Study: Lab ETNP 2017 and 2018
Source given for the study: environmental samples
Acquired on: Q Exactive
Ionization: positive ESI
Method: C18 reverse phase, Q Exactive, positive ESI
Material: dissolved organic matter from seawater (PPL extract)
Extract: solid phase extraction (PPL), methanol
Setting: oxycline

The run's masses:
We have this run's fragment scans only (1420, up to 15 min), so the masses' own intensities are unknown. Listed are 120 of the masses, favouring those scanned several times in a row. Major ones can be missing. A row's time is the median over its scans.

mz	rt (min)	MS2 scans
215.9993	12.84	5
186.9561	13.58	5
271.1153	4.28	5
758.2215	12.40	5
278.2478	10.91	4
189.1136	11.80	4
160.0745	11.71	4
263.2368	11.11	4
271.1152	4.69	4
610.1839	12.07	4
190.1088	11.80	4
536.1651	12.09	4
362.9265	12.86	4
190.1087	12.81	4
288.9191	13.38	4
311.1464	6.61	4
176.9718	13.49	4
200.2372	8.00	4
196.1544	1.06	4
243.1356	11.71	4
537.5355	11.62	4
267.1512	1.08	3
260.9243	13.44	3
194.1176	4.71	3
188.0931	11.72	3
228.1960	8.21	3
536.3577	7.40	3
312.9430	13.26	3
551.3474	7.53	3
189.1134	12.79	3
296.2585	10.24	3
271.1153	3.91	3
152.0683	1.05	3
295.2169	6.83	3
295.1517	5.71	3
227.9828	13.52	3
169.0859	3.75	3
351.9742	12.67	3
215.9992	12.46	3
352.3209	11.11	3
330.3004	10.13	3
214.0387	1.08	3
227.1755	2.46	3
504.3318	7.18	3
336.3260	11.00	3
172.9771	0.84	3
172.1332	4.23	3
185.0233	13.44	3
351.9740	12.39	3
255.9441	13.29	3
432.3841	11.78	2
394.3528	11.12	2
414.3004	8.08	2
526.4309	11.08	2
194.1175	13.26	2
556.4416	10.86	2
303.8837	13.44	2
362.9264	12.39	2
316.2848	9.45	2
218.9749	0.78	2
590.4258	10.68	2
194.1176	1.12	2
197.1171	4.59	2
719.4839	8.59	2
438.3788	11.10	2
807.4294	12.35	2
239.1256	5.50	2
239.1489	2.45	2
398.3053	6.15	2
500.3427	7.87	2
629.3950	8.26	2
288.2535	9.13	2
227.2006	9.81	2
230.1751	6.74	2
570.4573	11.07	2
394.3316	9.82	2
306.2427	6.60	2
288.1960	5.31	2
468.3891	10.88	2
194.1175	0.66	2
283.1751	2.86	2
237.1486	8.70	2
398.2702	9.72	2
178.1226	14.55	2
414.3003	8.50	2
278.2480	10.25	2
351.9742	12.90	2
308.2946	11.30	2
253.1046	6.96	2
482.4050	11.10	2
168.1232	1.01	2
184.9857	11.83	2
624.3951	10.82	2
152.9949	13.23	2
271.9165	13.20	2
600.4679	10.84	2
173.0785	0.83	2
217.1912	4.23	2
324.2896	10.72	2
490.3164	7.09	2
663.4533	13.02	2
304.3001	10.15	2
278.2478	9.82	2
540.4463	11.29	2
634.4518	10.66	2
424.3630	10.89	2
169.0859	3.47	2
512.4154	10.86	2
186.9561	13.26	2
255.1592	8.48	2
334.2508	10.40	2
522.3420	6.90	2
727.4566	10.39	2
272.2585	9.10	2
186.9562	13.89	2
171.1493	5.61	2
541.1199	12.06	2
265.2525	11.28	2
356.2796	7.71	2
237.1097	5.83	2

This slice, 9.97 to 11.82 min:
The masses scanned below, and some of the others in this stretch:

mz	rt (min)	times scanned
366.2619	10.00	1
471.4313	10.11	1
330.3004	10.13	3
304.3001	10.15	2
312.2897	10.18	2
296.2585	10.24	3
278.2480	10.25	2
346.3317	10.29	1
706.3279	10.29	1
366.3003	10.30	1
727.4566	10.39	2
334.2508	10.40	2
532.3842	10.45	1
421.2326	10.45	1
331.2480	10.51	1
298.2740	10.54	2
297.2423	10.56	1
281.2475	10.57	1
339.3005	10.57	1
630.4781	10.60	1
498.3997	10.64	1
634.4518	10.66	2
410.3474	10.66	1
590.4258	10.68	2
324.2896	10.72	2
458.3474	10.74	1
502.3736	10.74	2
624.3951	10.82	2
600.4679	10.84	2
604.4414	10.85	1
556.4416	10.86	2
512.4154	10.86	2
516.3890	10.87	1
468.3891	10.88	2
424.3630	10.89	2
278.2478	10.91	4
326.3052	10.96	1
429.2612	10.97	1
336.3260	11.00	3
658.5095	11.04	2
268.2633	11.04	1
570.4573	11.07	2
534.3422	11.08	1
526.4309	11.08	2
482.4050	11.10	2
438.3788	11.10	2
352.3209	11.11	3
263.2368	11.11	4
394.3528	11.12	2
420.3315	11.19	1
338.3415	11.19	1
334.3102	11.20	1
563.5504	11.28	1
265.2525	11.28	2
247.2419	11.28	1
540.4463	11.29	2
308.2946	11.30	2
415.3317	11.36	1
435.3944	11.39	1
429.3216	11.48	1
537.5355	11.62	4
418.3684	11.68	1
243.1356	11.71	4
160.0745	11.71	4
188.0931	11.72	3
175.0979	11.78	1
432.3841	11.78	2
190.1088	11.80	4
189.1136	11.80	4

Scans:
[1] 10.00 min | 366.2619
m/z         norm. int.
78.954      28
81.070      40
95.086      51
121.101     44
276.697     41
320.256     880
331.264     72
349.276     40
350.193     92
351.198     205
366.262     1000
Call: The ion is C19H37NNaO4+. This ion alone may not settle the call. (p = 0.95).
Fragment ions:
  366.262: precursor
  320.256: C18H35NNaO2+ loss of CH2O2
  121.101: C9H13+
  95.086: C7H11+
  81.070: C6H9+

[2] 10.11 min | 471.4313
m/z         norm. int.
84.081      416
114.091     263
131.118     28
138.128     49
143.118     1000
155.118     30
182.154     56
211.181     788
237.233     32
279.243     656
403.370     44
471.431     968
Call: C31H55N2O+; most likely C31H54N2O as [M+H]+. No structure assigned. (p = 0.94). Class: Prenol lipids.
Fragment ions:
  471.431: precursor
  403.370: C26H47N2O+ loss of C5H8
  279.243: C17H31N2O+ loss of C14H24
  211.181: C12H23N2O+
  182.154: C11H20NO+
  143.118: C7H15N2O+
  138.128: C9H16N+
  114.091: C6H12NO+
  84.081: C5H10N+

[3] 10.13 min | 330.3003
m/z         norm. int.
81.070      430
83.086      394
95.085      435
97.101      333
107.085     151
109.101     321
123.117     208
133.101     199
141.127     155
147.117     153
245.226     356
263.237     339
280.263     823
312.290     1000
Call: The ion is C19H40NO3+. (p = 0.99). Class: Fatty Acyls.
Fragment ions:
  312.290: C19H38NO2+ loss of H2O
  280.263: C18H34NO+
  263.237: C18H31O+
  245.226: C18H29+
  147.117: C11H15+
  141.127: C9H17O+ loss of C10H23NO2
  133.101: C10H13+
  123.117: C9H15+
  109.101: C8H13+
  107.085: C8H11+
  97.101: C7H13+
  95.085: C7H11+
  83.086: C6H11+
  81.070: C6H9+

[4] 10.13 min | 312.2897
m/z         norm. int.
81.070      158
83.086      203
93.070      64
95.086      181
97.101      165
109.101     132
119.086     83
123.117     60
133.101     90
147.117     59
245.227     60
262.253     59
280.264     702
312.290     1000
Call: The ion is C19H38NO2+. (p = 1.00).
Fragment ions:
  312.290: precursor
  280.264: C18H34NO+ loss of CH4O
  262.253: C18H32N+
  245.227: C18H29+
  147.117: C11H15+
  133.101: C10H13+
  123.117: C9H15+ loss of C10H23NO2
  119.086: C9H11+
  109.101: C8H13+
  97.101: C7H13+
  95.086: C7H11+
  93.070: C7H9+
  83.086: C6H11+
  81.070: C6H9+

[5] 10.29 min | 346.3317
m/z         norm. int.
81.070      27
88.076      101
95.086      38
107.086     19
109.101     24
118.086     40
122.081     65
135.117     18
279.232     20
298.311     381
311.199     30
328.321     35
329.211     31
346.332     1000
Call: The ion is C20H44NO3+. (p = 1.00). Class: Organonitrogen compounds.
Fragment ions:
  346.332: precursor
  328.321: C20H42NO2+ loss of H2O
  298.311: C19H40NO+ loss of CH4O2
  135.117: C10H15+
  122.081: C4H12NO3+
  118.086: C5H12NO2+
  109.101: C8H13+
  107.086: C8H11+
  95.086: C7H11+
  88.076: C4H10NO+
  81.070: C6H9+

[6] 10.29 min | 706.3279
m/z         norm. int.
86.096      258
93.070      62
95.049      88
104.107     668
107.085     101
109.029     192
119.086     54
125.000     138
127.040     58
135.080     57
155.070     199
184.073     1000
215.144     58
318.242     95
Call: Formula candidates: C42H48ClF3NO3+, score 0.83; C45H44N3O5+, score 0.11. If right, neutral C42H47ClF3NO3, [M+H]+. Assuming C42H48ClF3NO3+: assigned ions: 318.242 C20H32NO2+, 155.070 C8H11O3+, 135.080 C9H11O+, 127.040 C6H7O3+, 125.000 C3H6ClO3+, 107.085 C8H11+, 104.107 C5H14NO+, 95.049 C6H7O+, 86.096 C5H12N+.

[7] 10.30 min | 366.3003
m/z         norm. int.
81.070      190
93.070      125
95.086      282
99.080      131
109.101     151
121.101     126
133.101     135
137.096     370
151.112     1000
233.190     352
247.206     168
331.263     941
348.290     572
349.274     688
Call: The ion is C22H40NO3+. (p = 0.99).
Fragment ions:
  349.274: C22H37O3+ loss of NH3
  348.290: C22H38NO2+ loss of H2O
  331.263: C22H35O2+ loss of H2O + NH3
  247.206: C17H27O+ loss of C5H13NO2
  233.190: C16H25O+ loss of C6H15NO2
  151.112: C10H15O+
  137.096: C9H13O+
  133.101: C10H13+
  121.101: C9H13+
  109.101: C8H13+
  99.080: C6H11O+
  95.086: C7H11+
  93.070: C7H9+
  81.070: C6H9+

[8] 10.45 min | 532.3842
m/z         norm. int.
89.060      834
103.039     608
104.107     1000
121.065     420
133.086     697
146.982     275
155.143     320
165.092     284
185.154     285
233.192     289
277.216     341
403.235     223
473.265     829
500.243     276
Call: The ion is C28H54NO8+. (p = 0.99).
Fragment ions:
  277.216: C18H29O2+
  185.154: C11H21O2+
  165.092: C10H13O2+
  155.143: C10H19O+
  121.065: C8H9O+
  103.039: C4H7O3+

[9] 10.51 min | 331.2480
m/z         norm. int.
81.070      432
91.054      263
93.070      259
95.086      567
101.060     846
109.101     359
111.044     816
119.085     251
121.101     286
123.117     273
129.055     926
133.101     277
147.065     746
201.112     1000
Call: C18H35O5+; most likely C18H34O5 as [M+H]+. No structure assigned. (p = 0.98).
Fragment ions:
  201.112: C10H17O4+ loss of C8H18O
  147.065: C6H11O4+ loss of C12H24O
  133.101: C10H13+
  129.055: C6H9O3+
  123.117: C9H15+
  121.101: C9H13+
  119.085: C9H11+
  111.044: C6H7O2+
  109.101: C8H13+
  101.060: C5H9O2+
  95.086: C7H11+
  93.070: C7H9+
  91.054: C7H7+
  81.070: C6H9+

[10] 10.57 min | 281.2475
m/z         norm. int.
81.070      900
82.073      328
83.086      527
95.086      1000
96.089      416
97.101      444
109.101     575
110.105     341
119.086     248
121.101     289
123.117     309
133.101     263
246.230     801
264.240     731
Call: The ion is C18H33O2+. (p = 1.00).
Fragment ions:
  133.101: C10H13+
  123.117: C9H15+ loss of C9H18O2
  121.101: C9H13+ loss of C9H20O2
  119.086: C9H11+
  109.101: C8H13+ loss of C10H20O2
  97.101: C7H13+ loss of C11H20O2
  95.086: C7H11+ loss of C11H22O2
  83.086: C6H11+ loss of C12H22O2
  81.070: C6H9+

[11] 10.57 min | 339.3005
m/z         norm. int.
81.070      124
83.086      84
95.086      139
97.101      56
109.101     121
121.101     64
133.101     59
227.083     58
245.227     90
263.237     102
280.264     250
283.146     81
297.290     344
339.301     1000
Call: Ion formula probably C20H39N2O2+. This ion alone may not settle the call. (p = 0.77).
Fragment ions:
  339.301: precursor
  297.290: C18H37N2O+ loss of C2H2O
  280.264: C18H34NO+ loss of C2H5NO
  263.237: C18H31O+ loss of C2H8N2O
  245.227: C18H29+
  133.101: C10H13+
  121.101: C9H13+
  109.101: C8H13+
  97.101: C7H13+
  95.086: C7H11+
  83.086: C6H11+
  81.070: C6H9+

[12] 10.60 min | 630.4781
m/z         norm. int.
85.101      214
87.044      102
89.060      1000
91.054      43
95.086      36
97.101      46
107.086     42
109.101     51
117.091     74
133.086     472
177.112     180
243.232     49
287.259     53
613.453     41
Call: Ion formula probably C31H68NO11+. (p = 0.78). Class: Organooxygen compounds.
Fragment ions:
  613.453: C31H65O11+ loss of NH3
  287.259: C17H35O3+
  243.232: C15H31O2+
  177.112: C8H17O4+
  133.086: C6H13O3+
  117.091: C6H13O2+
  109.101: C8H13+
  107.086: C8H11+
  97.101: C7H13+
  91.054: C7H7+
  89.060: C4H9O2+
  87.044: C4H7O2+
  85.101: C6H13+

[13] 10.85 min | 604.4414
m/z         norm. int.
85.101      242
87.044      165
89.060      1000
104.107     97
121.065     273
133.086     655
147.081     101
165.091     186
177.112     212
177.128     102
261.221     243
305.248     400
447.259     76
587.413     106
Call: The ion is C32H62NO9+. (p = 0.99). Class: Phenol ethers.
Fragment ions:
  447.259: C22H39O9+ loss of C10H23N
  305.248: C20H33O2+
  261.221: C18H29O+
  177.128: C12H17O+
  165.091: C10H13O2+
  147.081: C10H11O+
  121.065: C8H9O+
  87.044: C4H7O2+
  85.101: C6H13+

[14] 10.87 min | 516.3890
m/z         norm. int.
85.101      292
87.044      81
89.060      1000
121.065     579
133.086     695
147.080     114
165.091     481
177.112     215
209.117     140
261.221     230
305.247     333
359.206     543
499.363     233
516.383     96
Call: The ion is C28H54NO7+. (p = 1.00). Class: Benzene and substituted derivatives.
Fragment ions:
  499.363: C28H51O7+ loss of NH3
  359.206: C18H31O7+ loss of C10H23N
  261.221: C18H29O+
  209.117: C12H17O3+
  165.091: C10H13O2+
  147.080: C10H11O+
  121.065: C8H9O+
  87.044: C4H7O2+
  85.101: C6H13+

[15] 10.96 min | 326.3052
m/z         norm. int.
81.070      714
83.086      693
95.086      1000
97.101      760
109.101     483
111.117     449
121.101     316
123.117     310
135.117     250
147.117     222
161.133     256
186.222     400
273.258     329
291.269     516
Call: The ion is C20H40NO2+. (p = 0.99).
Fragment ions:
  291.269: C20H35O+ loss of H2O + NH3
  273.258: C20H33+ loss of 2 H2O + NH3
  186.222: C12H28N+ loss of C8H12O2
  161.133: C12H17+
  147.117: C11H15+
  135.117: C10H15+
  123.117: C9H15+
  121.101: C9H13+
  111.117: C8H15+
  109.101: C8H13+
  97.101: C7H13+
  95.086: C7H11+
  83.086: C6H11+
  81.070: C6H9+

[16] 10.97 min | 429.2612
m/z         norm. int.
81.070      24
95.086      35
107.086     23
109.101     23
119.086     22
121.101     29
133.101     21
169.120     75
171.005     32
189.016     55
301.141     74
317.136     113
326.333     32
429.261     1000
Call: C24H38NaO5+; most likely C24H38O5 as [M+Na]+. No structure assigned. (p = 0.95).
Fragment ions:
  429.261: precursor
  317.136: C16H22NaO5+ loss of C8H16
  301.141: C16H22NaO4+ loss of C8H16O
  189.016: C8H6NaO4+
  169.120: C8H18NaO2+
  133.101: C10H13+
  121.101: C9H13+
  119.086: C9H11+
  109.101: C8H13+
  107.086: C8H11+
  95.086: C7H11+
  81.070: C6H9+

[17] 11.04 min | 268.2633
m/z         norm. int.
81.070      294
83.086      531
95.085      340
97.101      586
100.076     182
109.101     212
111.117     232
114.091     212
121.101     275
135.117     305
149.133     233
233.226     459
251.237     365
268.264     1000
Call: Level 3: related to FA 18:1 amide, with -CH2 (-14.0157 Da). Ion C17H34NO+, neutral C17H33NO. Probably one CH2 fewer (demethylated form or lower homolog); the site is not known. The link is tentative.
Fragment ions:
  268.264: precursor
  251.237: C17H31O+ loss of NH3
  233.226: C17H29+ loss of H2O + NH3
  135.117: C10H15+
  121.101: C9H13+
  114.091: C6H12NO+ loss of C11H22
  111.117: C8H15+ loss of C9H19NO
  109.101: C8H13+ loss of C9H21NO
  100.076: C5H10NO+ loss of C12H24
  97.101: C7H13+ loss of C10H21NO
  95.085: C7H11+ loss of C10H23NO
  83.086: C6H11+ loss of C11H23NO
  81.070: C6H9+ loss of C11H25NO

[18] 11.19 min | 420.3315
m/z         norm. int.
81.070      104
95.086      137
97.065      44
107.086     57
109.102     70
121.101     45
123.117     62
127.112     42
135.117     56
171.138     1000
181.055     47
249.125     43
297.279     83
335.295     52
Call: C22H46NO6+; most likely C22H42O6 as [M+NH4]+. No structure assigned. (p = 0.92).
Fragment ions:
  297.279: C19H37O2+ loss of C3H9NO4
  171.138: C10H19O2+
  135.117: C10H15+
  127.112: C8H15O+
  123.117: C9H15+
  121.101: C9H13+
  109.102: C8H13+
  107.086: C8H11+
  97.065: C6H9O+
  95.086: C7H11+
  81.070: C6H9+

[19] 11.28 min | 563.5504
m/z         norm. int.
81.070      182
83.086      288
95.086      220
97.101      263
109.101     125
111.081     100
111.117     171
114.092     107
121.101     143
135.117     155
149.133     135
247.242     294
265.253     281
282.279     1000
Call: The ion is C36H71N2O2+. (p = 1.00). Class: Fatty Acyls.
Fragment ions:
  282.279: C18H36NO+
  265.253: C18H33O+
  247.242: C18H31+
  149.133: C11H17+
  135.117: C10H15+
  121.101: C9H13+
  114.092: C6H12NO+
  111.117: C8H15+
  111.081: C7H11O+
  109.101: C8H13+
  97.101: C7H13+
  95.086: C7H11+
  83.086: C6H11+
  81.070: C6H9+

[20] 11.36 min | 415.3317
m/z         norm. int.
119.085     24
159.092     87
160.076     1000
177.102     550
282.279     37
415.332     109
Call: C26H43N2O2+; most likely C26H42N2O2 as [M+H]+. No structure assigned. (p = 0.93).
Fragment ions:
  415.332: precursor
  177.102: C10H13N2O+
  160.076: C10H10NO+
  159.092: C10H11N2+
Candidates for C26H42N2O2 [M+H]+, with the chance of each:
  9% C16 0 N-Acyl Serotonin, CCCCCCCCCCCCCCCC(=O)NCCc1c[nH]c2ccc(O)cc12
  6% CCCCCCCCCCCCCCCC(=O)NCCN1Cc2ccccc2C1=O (in silico)
  85% none of these

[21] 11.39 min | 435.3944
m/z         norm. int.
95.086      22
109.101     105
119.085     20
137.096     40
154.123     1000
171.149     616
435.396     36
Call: The ion is C27H51N2O2+. (p = 1.00).
Fragment ions:
  435.396: precursor
  171.149: C9H19N2O+
  154.123: C9H16NO+
  137.096: C9H13O+
  109.101: C8H13+

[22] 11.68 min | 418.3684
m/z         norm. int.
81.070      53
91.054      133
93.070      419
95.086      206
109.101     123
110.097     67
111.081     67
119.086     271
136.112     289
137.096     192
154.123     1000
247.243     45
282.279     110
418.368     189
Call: Ion formula probably C27H48NO2+. (p = 0.60).
Fragment ions:
  418.368: precursor
  282.279: C18H36NO+ loss of C9H12O
  247.243: C18H31+ loss of C9H17NO2
  154.123: C9H16NO+
  137.096: C9H13O+
  136.112: C9H14N+
  119.086: C9H11+
  111.081: C7H11O+
  110.097: C7H12N+
  109.101: C8H13+
  95.086: C7H11+
  93.070: C7H9+
  91.054: C7H7+
  81.070: C6H9+

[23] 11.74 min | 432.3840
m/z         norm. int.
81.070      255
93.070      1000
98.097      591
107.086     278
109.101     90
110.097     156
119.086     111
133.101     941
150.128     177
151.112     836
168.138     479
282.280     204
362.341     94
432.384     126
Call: C28H50NO2+; most likely C28H49NO2 as [M+H]+. No structure assigned. (p = 0.77).
Fragment ions:
  432.384: precursor
  362.341: C24H44NO+ loss of C4H6O
  282.280: C18H36NO+ loss of C10H14O
  168.138: C10H18NO+
  151.112: C10H15O+
  150.128: C10H16N+
  133.101: C10H13+
  119.086: C9H11+
  110.097: C7H12N+
  109.101: C8H13+
  107.086: C8H11+
  98.097: C6H12N+
  93.070: C7H9+
  81.070: C6H9+

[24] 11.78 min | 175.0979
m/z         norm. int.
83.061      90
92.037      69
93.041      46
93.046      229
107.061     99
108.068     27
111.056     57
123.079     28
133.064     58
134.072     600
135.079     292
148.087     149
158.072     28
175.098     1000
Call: The ion is C9H11N4+. (p = 0.97).
Fragment ions:
  175.098: precursor
  158.072: C9H8N3+ loss of NH3
  148.087: C8H10N3+ loss of HCN
  135.079: C7H9N3+•
  134.072: C7H8N3+ loss of C2H3N
  107.061: C6H7N2+ loss of C3H4N2
  93.046: C5H5N2+ loss of C4H6N2
  92.037: C5H4N2+•

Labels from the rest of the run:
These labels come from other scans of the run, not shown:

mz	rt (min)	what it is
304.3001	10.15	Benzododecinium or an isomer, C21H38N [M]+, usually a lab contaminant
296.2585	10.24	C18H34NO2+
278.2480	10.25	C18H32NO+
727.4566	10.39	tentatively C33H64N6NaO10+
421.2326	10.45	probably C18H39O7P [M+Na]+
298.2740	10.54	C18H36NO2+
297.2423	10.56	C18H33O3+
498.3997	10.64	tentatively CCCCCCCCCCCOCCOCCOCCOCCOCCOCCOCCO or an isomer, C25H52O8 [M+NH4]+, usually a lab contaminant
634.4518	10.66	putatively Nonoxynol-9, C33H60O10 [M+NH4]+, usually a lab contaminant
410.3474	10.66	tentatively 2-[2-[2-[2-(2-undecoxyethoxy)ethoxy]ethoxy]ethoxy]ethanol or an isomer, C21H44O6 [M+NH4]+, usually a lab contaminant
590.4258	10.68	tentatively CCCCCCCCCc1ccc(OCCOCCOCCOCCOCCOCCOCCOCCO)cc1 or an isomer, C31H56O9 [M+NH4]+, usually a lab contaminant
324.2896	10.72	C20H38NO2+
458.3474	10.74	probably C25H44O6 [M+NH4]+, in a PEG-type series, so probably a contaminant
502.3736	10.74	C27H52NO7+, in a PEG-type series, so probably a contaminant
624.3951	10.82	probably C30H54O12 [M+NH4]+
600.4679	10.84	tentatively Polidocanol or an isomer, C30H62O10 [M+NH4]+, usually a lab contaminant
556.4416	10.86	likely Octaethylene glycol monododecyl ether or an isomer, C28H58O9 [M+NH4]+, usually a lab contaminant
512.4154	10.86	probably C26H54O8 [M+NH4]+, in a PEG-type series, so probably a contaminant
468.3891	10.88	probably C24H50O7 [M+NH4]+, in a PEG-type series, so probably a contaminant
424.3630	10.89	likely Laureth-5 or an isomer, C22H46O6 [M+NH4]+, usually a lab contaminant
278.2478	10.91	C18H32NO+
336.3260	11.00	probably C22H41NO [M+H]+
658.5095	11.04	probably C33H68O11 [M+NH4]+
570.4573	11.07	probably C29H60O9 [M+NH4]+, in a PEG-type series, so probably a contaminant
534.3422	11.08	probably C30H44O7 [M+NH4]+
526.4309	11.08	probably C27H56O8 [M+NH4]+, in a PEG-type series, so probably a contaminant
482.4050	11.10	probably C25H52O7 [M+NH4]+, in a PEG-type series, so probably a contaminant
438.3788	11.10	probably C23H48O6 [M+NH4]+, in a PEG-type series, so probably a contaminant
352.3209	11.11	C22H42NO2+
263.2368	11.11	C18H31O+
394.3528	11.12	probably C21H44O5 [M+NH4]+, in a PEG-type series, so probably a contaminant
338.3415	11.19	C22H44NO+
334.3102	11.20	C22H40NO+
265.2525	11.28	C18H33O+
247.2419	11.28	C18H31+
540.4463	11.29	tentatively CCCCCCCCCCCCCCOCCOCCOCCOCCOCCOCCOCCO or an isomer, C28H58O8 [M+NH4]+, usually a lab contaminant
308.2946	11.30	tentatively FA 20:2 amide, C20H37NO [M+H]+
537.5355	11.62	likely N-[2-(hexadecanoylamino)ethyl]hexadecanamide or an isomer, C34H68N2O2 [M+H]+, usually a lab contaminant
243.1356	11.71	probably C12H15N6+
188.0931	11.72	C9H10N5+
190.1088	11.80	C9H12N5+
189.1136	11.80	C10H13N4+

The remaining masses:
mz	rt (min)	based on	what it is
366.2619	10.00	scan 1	probably C19H37NNaO4+
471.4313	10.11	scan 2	probably C31H54N2O [M+H]+
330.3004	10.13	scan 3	C19H40NO3+
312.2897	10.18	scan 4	C19H38NO2+
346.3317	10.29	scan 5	C20H44NO3+
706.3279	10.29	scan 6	unlabelled
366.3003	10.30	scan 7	C22H40NO3+
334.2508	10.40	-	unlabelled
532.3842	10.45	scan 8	C28H54NO8+
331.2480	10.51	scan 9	probably C18H34O5 [M+H]+
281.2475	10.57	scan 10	C18H33O2+
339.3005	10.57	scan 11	tentatively C20H39N2O2+
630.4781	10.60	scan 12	tentatively C31H68NO11+, in a PEG-type series, so probably a contaminant
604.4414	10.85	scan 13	C32H62NO9+
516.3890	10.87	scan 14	C28H54NO7+
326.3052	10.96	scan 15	C20H40NO2+
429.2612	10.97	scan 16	probably C24H38O5 [M+Na]+
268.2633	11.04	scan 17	C17H34NO+
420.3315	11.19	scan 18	probably C22H42O6 [M+NH4]+
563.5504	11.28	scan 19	C36H71N2O2+
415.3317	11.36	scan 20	probably C26H42N2O2 [M+H]+
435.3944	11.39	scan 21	C27H51N2O2+
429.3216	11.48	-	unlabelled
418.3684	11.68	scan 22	tentatively C27H48NO2+
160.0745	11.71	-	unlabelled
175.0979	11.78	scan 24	C9H11N4+
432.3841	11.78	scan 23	probably C28H49NO2 [M+H]+